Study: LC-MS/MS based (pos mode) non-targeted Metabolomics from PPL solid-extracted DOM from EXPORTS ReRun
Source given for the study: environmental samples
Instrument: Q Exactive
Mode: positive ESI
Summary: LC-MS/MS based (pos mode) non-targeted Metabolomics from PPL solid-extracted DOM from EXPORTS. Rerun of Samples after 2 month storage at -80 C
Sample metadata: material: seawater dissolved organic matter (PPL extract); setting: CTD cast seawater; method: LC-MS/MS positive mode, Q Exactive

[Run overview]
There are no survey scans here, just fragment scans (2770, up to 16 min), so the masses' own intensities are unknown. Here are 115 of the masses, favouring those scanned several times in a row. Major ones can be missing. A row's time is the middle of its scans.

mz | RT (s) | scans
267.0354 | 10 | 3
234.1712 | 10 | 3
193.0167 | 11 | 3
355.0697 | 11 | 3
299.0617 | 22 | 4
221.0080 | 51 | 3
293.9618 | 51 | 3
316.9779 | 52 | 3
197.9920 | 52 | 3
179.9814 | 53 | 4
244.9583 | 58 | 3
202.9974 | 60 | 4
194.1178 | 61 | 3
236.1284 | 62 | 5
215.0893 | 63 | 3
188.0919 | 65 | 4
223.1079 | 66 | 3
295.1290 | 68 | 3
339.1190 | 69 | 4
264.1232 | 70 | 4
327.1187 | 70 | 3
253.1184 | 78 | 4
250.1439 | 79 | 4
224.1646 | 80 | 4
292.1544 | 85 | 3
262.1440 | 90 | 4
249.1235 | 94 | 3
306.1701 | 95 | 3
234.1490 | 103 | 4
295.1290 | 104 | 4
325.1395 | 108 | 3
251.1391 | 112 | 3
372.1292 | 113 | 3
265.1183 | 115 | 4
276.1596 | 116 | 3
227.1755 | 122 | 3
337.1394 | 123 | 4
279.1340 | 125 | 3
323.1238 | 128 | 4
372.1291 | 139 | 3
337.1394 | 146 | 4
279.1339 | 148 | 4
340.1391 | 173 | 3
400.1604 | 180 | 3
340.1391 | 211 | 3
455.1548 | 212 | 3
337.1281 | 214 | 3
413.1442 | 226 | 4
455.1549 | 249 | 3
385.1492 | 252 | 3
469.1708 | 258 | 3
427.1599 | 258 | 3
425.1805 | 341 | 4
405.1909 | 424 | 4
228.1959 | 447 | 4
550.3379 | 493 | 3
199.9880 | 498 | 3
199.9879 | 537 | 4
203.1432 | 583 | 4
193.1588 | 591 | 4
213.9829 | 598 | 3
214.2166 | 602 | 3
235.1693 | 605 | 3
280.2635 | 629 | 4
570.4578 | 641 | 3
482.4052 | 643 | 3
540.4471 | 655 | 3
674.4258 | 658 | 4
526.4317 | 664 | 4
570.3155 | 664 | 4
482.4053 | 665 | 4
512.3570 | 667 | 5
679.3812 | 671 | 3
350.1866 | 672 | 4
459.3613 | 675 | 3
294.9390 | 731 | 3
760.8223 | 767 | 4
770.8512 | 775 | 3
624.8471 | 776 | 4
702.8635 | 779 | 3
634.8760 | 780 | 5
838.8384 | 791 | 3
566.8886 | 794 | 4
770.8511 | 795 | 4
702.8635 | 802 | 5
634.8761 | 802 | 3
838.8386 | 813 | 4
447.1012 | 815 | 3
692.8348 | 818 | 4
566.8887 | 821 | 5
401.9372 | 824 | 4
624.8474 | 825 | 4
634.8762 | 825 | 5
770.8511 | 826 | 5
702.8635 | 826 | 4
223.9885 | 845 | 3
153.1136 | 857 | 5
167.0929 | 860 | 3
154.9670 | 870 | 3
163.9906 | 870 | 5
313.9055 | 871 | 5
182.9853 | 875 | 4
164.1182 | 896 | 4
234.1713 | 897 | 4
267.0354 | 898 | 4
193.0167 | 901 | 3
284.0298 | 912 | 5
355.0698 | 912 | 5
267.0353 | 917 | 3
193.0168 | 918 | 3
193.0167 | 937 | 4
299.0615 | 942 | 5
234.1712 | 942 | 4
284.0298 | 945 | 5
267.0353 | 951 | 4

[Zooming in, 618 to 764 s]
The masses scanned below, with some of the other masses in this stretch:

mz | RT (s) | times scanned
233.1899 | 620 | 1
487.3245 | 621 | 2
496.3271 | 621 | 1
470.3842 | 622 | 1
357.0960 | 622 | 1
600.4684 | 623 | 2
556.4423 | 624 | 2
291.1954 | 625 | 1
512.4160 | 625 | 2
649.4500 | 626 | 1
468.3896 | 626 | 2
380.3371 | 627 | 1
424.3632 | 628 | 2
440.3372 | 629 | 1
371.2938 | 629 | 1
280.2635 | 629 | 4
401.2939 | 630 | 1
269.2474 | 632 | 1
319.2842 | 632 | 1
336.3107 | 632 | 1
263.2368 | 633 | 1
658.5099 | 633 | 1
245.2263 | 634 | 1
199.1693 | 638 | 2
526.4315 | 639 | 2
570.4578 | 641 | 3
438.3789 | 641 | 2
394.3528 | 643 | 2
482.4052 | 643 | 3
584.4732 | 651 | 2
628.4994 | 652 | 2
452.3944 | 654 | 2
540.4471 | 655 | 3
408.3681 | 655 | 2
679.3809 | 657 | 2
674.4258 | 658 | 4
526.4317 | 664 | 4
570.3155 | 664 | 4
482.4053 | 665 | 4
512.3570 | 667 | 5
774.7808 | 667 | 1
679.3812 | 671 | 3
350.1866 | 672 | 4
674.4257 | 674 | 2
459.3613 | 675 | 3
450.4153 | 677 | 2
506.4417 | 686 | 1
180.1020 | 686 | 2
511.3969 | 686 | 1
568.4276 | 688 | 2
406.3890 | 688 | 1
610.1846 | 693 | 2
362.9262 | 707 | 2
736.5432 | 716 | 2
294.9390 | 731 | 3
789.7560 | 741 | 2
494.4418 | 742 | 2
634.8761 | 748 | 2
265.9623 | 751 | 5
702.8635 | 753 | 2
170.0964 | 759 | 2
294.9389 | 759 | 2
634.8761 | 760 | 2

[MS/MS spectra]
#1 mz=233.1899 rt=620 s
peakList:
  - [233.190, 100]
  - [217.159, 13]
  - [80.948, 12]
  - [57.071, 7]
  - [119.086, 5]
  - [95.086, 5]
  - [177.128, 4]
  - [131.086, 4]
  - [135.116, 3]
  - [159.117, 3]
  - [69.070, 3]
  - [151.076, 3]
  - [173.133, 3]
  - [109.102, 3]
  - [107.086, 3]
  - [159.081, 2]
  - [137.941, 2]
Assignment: C16H25O+; most likely C16H24O as [M+H]+. No structure assigned.
Possible structures for C16H24O [M+H]+ (probability): 1-(2,6,6-Trimethyl-2-cyclohexen-1-yl)-1,6-heptadien-3-one, C=CCCC(=O)C=CC1C(C)=CCCC1(C)C, p=38% | C=C1CCCC(C)(C)C1C=CC(C)=CC(C)=O, p=6% | 1-(2,3,3-trimethylcyclohexen-1-yl)hepta-1,6-dien-3-one, C=CCCC(=O)C=CC1=C(C)C(C)(C)CCC1, p=5% | none of these, p=51%
Peak formulas, by exact mass: m/z 233.190 C16H25O+ precursor | m/z 217.159 C15H21O+ (CH4 lost) | m/z 177.128 C12H17O+ (C4H8 lost) | m/z 173.133 C13H17+ (C3H8O lost) | m/z 159.117 C12H15+ (C4H10O lost) | m/z 135.116 C10H15+ (C6H10O lost) | m/z 131.086 C10H11+ | m/z 119.086 C9H11+ | m/z 109.102 C8H13+ | m/z 107.086 C8H11+ | m/z 95.086 C7H11+ | m/z 69.070 C5H9+ | m/z 57.071 C4H9+

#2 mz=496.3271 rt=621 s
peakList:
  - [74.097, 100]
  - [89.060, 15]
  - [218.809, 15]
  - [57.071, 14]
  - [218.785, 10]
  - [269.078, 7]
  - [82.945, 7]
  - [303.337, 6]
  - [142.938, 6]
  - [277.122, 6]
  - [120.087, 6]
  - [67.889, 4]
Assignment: Best ion formula, uncertain: C27H46NO7+. This ion alone may not settle the call.
Peak formulas, by exact mass: m/z 74.097 C4H12N+ | m/z 57.071 C4H9+

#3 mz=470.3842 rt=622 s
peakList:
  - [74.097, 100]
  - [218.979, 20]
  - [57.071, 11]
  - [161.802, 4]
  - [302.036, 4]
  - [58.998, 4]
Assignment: Ranked ion formulas (unconfirmed): C27H52NO5+ 0.68. If right, neutral C27H51NO5, [M+H]+. If C27H52NO5+: fragments: 74.097 C4H12N+, 57.071 C4H9+.

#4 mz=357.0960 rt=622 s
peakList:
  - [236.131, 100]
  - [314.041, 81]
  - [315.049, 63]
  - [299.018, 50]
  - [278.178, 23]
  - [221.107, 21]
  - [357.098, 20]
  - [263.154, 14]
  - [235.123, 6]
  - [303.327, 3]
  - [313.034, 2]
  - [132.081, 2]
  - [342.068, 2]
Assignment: Best ion formula, uncertain: C19H22BrN2+.

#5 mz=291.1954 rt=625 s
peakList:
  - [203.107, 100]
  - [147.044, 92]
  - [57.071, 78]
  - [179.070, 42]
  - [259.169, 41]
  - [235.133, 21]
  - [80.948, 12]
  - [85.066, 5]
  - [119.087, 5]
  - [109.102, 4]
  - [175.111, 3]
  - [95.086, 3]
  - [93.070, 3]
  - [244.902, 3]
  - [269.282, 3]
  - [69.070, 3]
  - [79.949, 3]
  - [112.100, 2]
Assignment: Tentatively COC(=O)C=Cc1cc(C(C)(C)C)c(O)c(C(C)(C)C)c1 (C18H26O3, [M+H]+).
Possible structures for C18H26O3 [M+H]+ (probability): COC(=O)C=Cc1cc(C(C)(C)C)c(O)c(C(C)(C)C)c1, p=55% | COC(=O)C=Cc1cc(C(C)(C)C)cc(C(C)(C)C)c1O, p=9% | none of these, p=36%
Peak formulas, by exact mass: m/z 259.169 C17H23O2+ (CH4O lost) | m/z 235.133 C14H19O3+ (C4H8 lost) | m/z 203.107 C13H15O2+ (C5H12O lost) | m/z 179.070 C10H11O3+ | m/z 147.044 C9H7O2+ | m/z 119.087 C9H11+ | m/z 85.066 C5H9O+ | m/z 57.071 C4H9+

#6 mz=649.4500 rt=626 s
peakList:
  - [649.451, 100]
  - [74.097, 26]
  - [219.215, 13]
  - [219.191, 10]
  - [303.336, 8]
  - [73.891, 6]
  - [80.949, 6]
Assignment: Ion formula C32H66NaO11+; adduct and structure open. This ion alone may not settle the call.

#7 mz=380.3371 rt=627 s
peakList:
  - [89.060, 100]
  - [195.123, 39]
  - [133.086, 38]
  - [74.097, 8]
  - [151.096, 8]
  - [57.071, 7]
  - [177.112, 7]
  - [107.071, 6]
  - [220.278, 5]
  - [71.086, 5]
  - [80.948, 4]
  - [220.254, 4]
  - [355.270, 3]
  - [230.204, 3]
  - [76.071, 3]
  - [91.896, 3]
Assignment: [M+NH4]+ of C20H42O5; a weak lead is 3,6,9,12-Tetraoxatetracosan-1-ol, CCCCCCCCCCCCOCCOCCOCCOCCO or something close to it. Class: Organooxygen compounds.
Peak formulas, by exact mass: m/z 195.123 C8H19O5+ | m/z 151.096 C6H15O4+ | m/z 107.071 C4H11O3+ | m/z 71.086 C5H11+ | m/z 57.071 C4H9+

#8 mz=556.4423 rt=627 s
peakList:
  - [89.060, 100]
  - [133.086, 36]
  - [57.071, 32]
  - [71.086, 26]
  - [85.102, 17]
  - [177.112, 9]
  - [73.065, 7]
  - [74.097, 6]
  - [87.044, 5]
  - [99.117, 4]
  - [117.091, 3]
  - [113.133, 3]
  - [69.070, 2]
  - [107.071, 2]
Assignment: Likely Octaethylene glycol monododecyl ether, CCCCCCCCCCCCOCCOCCOCCOCCOCCOCCOCCOCCO or a close isomer (C28H58O9, [M+NH4]+).
Peak formulas, by exact mass: m/z 177.112 C8H17O4+ | m/z 133.086 C6H13O3+ | m/z 99.117 C7H15+ | m/z 89.060 C4H9O2+ | m/z 87.044 C4H7O2+ | m/z 85.102 C6H13+ | m/z 73.065 C4H9O+ | m/z 71.086 C5H11+ | m/z 57.071 C4H9+

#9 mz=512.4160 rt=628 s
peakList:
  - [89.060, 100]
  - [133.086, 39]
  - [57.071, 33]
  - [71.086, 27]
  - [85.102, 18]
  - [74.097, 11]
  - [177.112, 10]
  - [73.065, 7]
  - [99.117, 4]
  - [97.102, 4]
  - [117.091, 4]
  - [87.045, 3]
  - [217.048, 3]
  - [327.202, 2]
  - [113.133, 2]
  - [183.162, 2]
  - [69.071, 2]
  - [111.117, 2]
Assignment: [M+NH4]+ of C26H54O8; a weak lead is Dodecylheptaglycol, CCCCCCCCCCCCOCCOCCOCCOCCOCCOCCOCCO or something close to it. Class: Organooxygen compounds.
Peak formulas, by exact mass: m/z 177.112 C8H17O4+ | m/z 133.086 C6H13O3+ | m/z 89.060 C4H9O2+ | m/z 85.102 C6H13+ | m/z 73.065 C4H9O+ | m/z 71.086 C5H11+ | m/z 57.071 C4H9+

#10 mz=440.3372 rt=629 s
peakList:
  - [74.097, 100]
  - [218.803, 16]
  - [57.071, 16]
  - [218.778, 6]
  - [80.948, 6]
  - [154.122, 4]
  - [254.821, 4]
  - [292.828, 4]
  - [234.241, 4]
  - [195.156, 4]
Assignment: Ranked ion formulas (unconfirmed): C25H46NO5+ 0.21. Fragments with one fitting formula: 74.097 C4H12N+.

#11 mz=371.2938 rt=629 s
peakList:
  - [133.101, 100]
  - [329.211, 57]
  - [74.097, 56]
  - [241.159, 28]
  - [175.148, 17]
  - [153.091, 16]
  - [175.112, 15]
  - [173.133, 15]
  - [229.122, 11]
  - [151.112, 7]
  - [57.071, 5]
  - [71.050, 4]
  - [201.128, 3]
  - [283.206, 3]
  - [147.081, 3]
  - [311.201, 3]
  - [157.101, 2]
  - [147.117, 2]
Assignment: Fragments with one fitting formula: 173.133 C13H17+, 151.112 C10H15O+, 133.101 C10H13+, 74.097 C4H12N+.

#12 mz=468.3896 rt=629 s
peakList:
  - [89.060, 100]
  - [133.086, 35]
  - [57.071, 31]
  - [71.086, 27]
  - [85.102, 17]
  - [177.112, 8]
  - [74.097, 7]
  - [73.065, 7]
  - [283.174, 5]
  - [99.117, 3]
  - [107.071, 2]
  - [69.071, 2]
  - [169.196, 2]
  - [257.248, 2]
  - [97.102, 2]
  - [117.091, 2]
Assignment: [M+NH4]+ of C24H50O7; a weak lead is Hexaethylene glycol monododecyl ether, CCCCCCCCCCCCOCCOCCOCCOCCOCCOCCO or something close to it.
Peak formulas, by exact mass: m/z 85.102 C6H13+ | m/z 73.065 C4H9O+ | m/z 71.086 C5H11+ | m/z 57.071 C4H9+

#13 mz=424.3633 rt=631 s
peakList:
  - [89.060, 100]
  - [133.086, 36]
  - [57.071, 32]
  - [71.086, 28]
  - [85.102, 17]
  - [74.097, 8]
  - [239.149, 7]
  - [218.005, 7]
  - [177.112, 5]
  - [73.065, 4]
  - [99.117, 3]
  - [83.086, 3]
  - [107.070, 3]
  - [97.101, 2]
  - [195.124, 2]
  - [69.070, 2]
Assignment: [M+NH4]+ of C22H46O6; a weak lead is Laureth-5, CCCCCCCCCCCCOCCOCCOCCOCCOCCO or something close to it. Class: Organooxygen compounds.
Peak formulas, by exact mass: m/z 85.102 C6H13+ | m/z 73.065 C4H9O+ | m/z 71.086 C5H11+ | m/z 57.071 C4H9+

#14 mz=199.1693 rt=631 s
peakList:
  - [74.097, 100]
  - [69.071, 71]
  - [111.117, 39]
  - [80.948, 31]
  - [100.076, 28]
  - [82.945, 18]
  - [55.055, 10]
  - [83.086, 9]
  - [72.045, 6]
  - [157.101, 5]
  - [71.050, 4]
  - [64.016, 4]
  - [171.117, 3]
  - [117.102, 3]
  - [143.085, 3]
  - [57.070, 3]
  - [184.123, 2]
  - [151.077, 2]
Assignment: Ion formula C12H23O2+; adduct and structure open. Much of the strong signal is not assigned to this ion.

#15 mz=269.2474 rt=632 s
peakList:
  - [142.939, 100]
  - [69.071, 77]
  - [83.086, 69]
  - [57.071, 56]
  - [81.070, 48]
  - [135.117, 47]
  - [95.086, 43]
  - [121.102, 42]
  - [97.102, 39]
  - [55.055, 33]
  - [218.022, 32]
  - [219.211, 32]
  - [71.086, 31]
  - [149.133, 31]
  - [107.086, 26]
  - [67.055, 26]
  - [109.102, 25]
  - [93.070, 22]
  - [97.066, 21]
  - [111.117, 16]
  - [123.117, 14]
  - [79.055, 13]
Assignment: Ion formula C17H33O2+; adduct and structure open.
Possible structures for C17H34O3 [M+H-H2O]+ (probability): methyl 7-hydroxyhexadecanoate, CCCCCCCCCC(O)CCCCCC(=O)OC, p=7% | methyl 10-hydroxyhexadecanoate, CCCCCCC(O)CCCCCCCCC(=O)OC, p=7% | methyl 8-hydroxyhexadecanoate, CCCCCCCCC(O)CCCCCCC(=O)OC, p=6% | methyl 6-hydroxyhexadecanoate, CCCCCCCCCCC(O)CCCCC(=O)OC, p=5% | methyl 9-hydroxyhexadecanoate, CCCCCCCC(O)CCCCCCCC(=O)OC, p=3% | none of these, p=72%
Peak formulas, by exact mass: m/z 219.211 C16H27+ | m/z 135.117 C10H15+ | m/z 123.117 C9H15+ | m/z 121.102 C9H13+ | m/z 111.117 C8H15+ | m/z 109.102 C8H13+ | m/z 107.086 C8H11+ | m/z 97.102 C7H13+ | m/z 97.066 C6H9O+ | m/z 95.086 C7H11+ | m/z 93.070 C7H9+ | m/z 83.086 C6H11+ | m/z 81.070 C6H9+ | m/z 79.055 C6H7+ | m/z 71.086 C5H11+ | m/z 69.071 C5H9+ | m/z 67.055 C5H7+ | m/z 57.071 C4H9+ | m/z 55.055 C4H7+

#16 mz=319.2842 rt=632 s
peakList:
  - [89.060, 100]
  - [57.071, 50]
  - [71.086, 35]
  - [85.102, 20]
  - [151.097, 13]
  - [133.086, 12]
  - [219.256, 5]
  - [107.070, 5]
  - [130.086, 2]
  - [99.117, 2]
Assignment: [M+H]+, C18H38O4, CCCCCCCCCCCCOCCOCCOCCO, Triethylene Glycol Monododecyl Ether [level 2] The spectrum does not place double bonds or branches.
Peak formulas, by exact mass: m/z 151.097 C6H15O4+ | m/z 107.070 C4H11O3+ | m/z 99.117 C7H15+ | m/z 85.102 C6H13+ | m/z 71.086 C5H11+ | m/z 57.071 C4H9+

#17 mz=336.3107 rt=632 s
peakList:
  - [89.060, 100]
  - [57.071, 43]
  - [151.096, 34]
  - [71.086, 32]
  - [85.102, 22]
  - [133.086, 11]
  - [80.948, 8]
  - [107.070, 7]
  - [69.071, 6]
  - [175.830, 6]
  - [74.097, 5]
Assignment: Comes out with scan 16, and the two masses fit one molecule, C18H38O4, as [M+H]+ there and [M+NH4]+ here. Likely Triethylene Glycol Monododecyl Ether, CCCCCCCCCCCCOCCOCCOCCO or a close isomer (C18H38O4, [M+NH4]+).
Peak formulas, by exact mass: m/z 151.096 C6H15O4+ | m/z 107.070 C4H11O3+ | m/z 85.102 C6H13+ | m/z 71.086 C5H11+ | m/z 69.071 C5H9+ | m/z 57.071 C4H9+

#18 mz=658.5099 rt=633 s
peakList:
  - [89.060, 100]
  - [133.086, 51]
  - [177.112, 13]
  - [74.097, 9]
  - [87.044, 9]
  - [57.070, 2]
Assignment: C33H72NO11+; most likely C33H68O11 as [M+NH4]+. No structure assigned. Class: Organooxygen compounds.
Possible structures for C33H68O11 [M+NH4]+ (probability): C13-Alcohol-10-ethoxylate, CCCCCCCCCCCCCOCCOCCOCCOCCOCCOCCOCCOCCOCCOCCO, p=23% | CCCCCCCCCCCC(C)OCCOCCOCCOCCOCCOCCOCCOCCOCCOCCO, p=20% | CC(C)CCCCCCCCCCOCCOCCOCCOCCOCCOCCOCCOCCOCCOCCO, p=5% | none of these, p=52%
Peak formulas, by exact mass: m/z 177.112 C8H17O4+ | m/z 133.086 C6H13O3+ | m/z 89.060 C4H9O2+ | m/z 87.044 C4H7O2+

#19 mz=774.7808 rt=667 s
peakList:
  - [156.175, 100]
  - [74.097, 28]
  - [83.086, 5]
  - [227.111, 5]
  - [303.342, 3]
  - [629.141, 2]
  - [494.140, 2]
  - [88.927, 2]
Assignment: Fragments with one fitting formula: 156.175 C10H22N+, 83.086 C6H11+, 74.097 C4H12N+.

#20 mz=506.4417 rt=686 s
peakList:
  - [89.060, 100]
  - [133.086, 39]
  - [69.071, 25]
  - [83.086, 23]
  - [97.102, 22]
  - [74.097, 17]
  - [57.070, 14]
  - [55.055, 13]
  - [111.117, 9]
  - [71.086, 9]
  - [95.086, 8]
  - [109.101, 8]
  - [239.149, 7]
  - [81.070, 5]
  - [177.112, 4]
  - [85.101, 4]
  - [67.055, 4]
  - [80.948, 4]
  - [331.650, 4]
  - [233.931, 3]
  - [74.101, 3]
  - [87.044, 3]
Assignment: [M+NH4]+ of C28H56O6; a weak lead is CCCCCCCCC=CCCCCCCCCOCCOCCOCCOCCOCCO or something close to it.
Peak formulas, by exact mass: m/z 239.149 C10H23O6+ | m/z 111.117 C8H15+ | m/z 109.101 C8H13+ | m/z 97.102 C7H13+ | m/z 95.086 C7H11+ | m/z 83.086 C6H11+ | m/z 81.070 C6H9+ | m/z 71.086 C5H11+ | m/z 69.071 C5H9+ | m/z 57.070 C4H9+ | m/z 55.055 C4H7+

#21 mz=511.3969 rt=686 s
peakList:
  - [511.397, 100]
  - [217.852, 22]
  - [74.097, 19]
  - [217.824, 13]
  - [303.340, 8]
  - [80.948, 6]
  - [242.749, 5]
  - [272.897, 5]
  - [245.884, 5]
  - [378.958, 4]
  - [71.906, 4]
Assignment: Appears at about the same time as scan 20, and the two masses fit one molecule, C28H56O6, as [M+NH4]+ there and [M+Na]+ here. That would make the ion C28H56NaO6+.

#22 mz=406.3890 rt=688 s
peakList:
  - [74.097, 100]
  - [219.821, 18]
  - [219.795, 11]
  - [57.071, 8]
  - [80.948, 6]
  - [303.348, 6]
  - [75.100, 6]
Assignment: Best ion formula, uncertain: C23H52NO4+. This scan alone may not settle the call.
Peak formulas, by exact mass: m/z 57.071 C4H9+

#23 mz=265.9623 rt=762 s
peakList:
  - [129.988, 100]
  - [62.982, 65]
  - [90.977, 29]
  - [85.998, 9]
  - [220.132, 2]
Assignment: Likely inorganic or metal-containing ion.

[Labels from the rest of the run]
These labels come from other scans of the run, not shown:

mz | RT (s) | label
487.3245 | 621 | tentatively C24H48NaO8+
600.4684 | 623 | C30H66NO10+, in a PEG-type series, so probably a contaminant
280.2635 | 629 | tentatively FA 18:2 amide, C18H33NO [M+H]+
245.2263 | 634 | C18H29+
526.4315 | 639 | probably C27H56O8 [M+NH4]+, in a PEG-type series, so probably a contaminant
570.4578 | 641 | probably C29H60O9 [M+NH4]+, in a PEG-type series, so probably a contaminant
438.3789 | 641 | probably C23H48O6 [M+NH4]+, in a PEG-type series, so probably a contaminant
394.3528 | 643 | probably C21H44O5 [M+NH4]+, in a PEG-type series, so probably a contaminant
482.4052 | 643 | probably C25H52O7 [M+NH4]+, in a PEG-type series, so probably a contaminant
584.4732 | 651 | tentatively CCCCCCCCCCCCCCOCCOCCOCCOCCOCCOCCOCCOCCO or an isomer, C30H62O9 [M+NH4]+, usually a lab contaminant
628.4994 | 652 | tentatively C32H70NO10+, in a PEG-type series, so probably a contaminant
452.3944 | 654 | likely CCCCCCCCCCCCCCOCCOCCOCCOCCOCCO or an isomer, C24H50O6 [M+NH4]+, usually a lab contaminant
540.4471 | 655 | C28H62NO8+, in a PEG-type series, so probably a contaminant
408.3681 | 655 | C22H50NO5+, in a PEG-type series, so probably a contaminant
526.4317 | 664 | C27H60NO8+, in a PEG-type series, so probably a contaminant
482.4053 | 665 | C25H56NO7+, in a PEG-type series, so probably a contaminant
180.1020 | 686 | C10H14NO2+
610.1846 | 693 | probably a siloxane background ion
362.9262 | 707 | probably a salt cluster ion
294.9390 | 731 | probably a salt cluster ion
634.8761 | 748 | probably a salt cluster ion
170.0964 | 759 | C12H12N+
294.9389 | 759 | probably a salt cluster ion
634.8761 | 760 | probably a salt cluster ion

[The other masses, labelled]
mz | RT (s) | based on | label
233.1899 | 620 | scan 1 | probably C16H24O [M+H]+
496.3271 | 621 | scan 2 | tentatively C27H46NO7+
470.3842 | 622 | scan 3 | unknown
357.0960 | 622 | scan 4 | tentatively C19H22BrN2+
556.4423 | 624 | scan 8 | likely Octaethylene glycol monododecyl ether or an isomer, C28H58O9 [M+NH4]+, usually a lab contaminant
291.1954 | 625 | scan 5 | tentatively COC(=O)C=Cc1cc(C(C)(C)C)c(O)c(C(C)(C)C)c1, C18H26O3 [M+H]+, usually a lab contaminant
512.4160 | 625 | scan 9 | tentatively Dodecylheptaglycol or an isomer, C26H54O8 [M+NH4]+, usually a lab contaminant
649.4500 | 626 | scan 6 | probably C32H66NaO11+
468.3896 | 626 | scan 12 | tentatively Hexaethylene glycol monododecyl ether or an isomer, C24H50O7 [M+NH4]+, usually a lab contaminant
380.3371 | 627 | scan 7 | tentatively 3,6,9,12-Tetraoxatetracosan-1-ol or an isomer, C20H42O5 [M+NH4]+, usually a lab contaminant
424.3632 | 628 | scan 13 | tentatively Laureth-5 or an isomer, C22H46O6 [M+NH4]+, usually a lab contaminant
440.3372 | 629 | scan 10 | unknown
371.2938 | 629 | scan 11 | unknown
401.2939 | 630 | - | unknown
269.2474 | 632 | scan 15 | C17H33O2+
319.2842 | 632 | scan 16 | putatively Triethylene Glycol Monododecyl Ether or an isomer, C18H38O4 [M+H]+, usually a lab contaminant
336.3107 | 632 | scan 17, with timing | probably [M+NH4]+ of the molecule that gives 319.2842 (putatively Triethylene Glycol Monododecyl Ether or an isomer), usually a lab contaminant
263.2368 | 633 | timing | probably [M+H-NH3]+ of the molecule that gives 280.2635 (tentatively FA 18:2 amide)
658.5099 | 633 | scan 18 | probably C33H68O11 [M+NH4]+
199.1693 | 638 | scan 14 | probably C12H23O2+ (the spectrum may be mixed)
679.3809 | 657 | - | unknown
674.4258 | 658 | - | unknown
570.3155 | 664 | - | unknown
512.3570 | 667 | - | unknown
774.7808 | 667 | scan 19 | unknown
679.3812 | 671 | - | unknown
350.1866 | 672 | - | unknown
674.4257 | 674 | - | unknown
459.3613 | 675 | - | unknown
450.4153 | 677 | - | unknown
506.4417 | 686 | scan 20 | tentatively CCCCCCCCC=CCCCCCCCCOCCOCCOCCOCCOCCO or an isomer, C28H56O6 [M+NH4]+, usually a lab contaminant
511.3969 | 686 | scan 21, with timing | probably [M+Na]+ of the molecule that gives 506.4417 (tentatively CCCCCCCCC=CCCCCCCCCOCCOCCOCCOCCOCCO or an isomer), usually a lab contaminant
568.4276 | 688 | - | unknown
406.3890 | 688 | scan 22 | tentatively C23H52NO4+
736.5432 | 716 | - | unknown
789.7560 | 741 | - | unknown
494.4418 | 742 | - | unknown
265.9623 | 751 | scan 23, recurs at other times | probably an inorganic or metal-containing ion (perhaps background, or a peak's tail)
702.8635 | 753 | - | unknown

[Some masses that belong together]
- At 629 s, 2 masses probably come from one molecule, tentatively FA 18:2 amide (C18H33NO): 280.2635 [M+H]+ and 263.2368 [M+H-NH3]+.
- At 632 s, 2 masses probably come from one molecule, putatively Triethylene Glycol Monododecyl Ether or an isomer (C18H38O4), usually a lab contaminant: 319.2842 [M+H]+ and 336.3107 [M+NH4]+.
- At 686 s, 2 masses probably come from one molecule, tentatively CCCCCCCCC=CCCCCCCCCOCCOCCOCCOCCOCCO or an isomer (C28H56O6), usually a lab contaminant: 506.4417 [M+NH4]+ and 511.3969 [M+Na]+.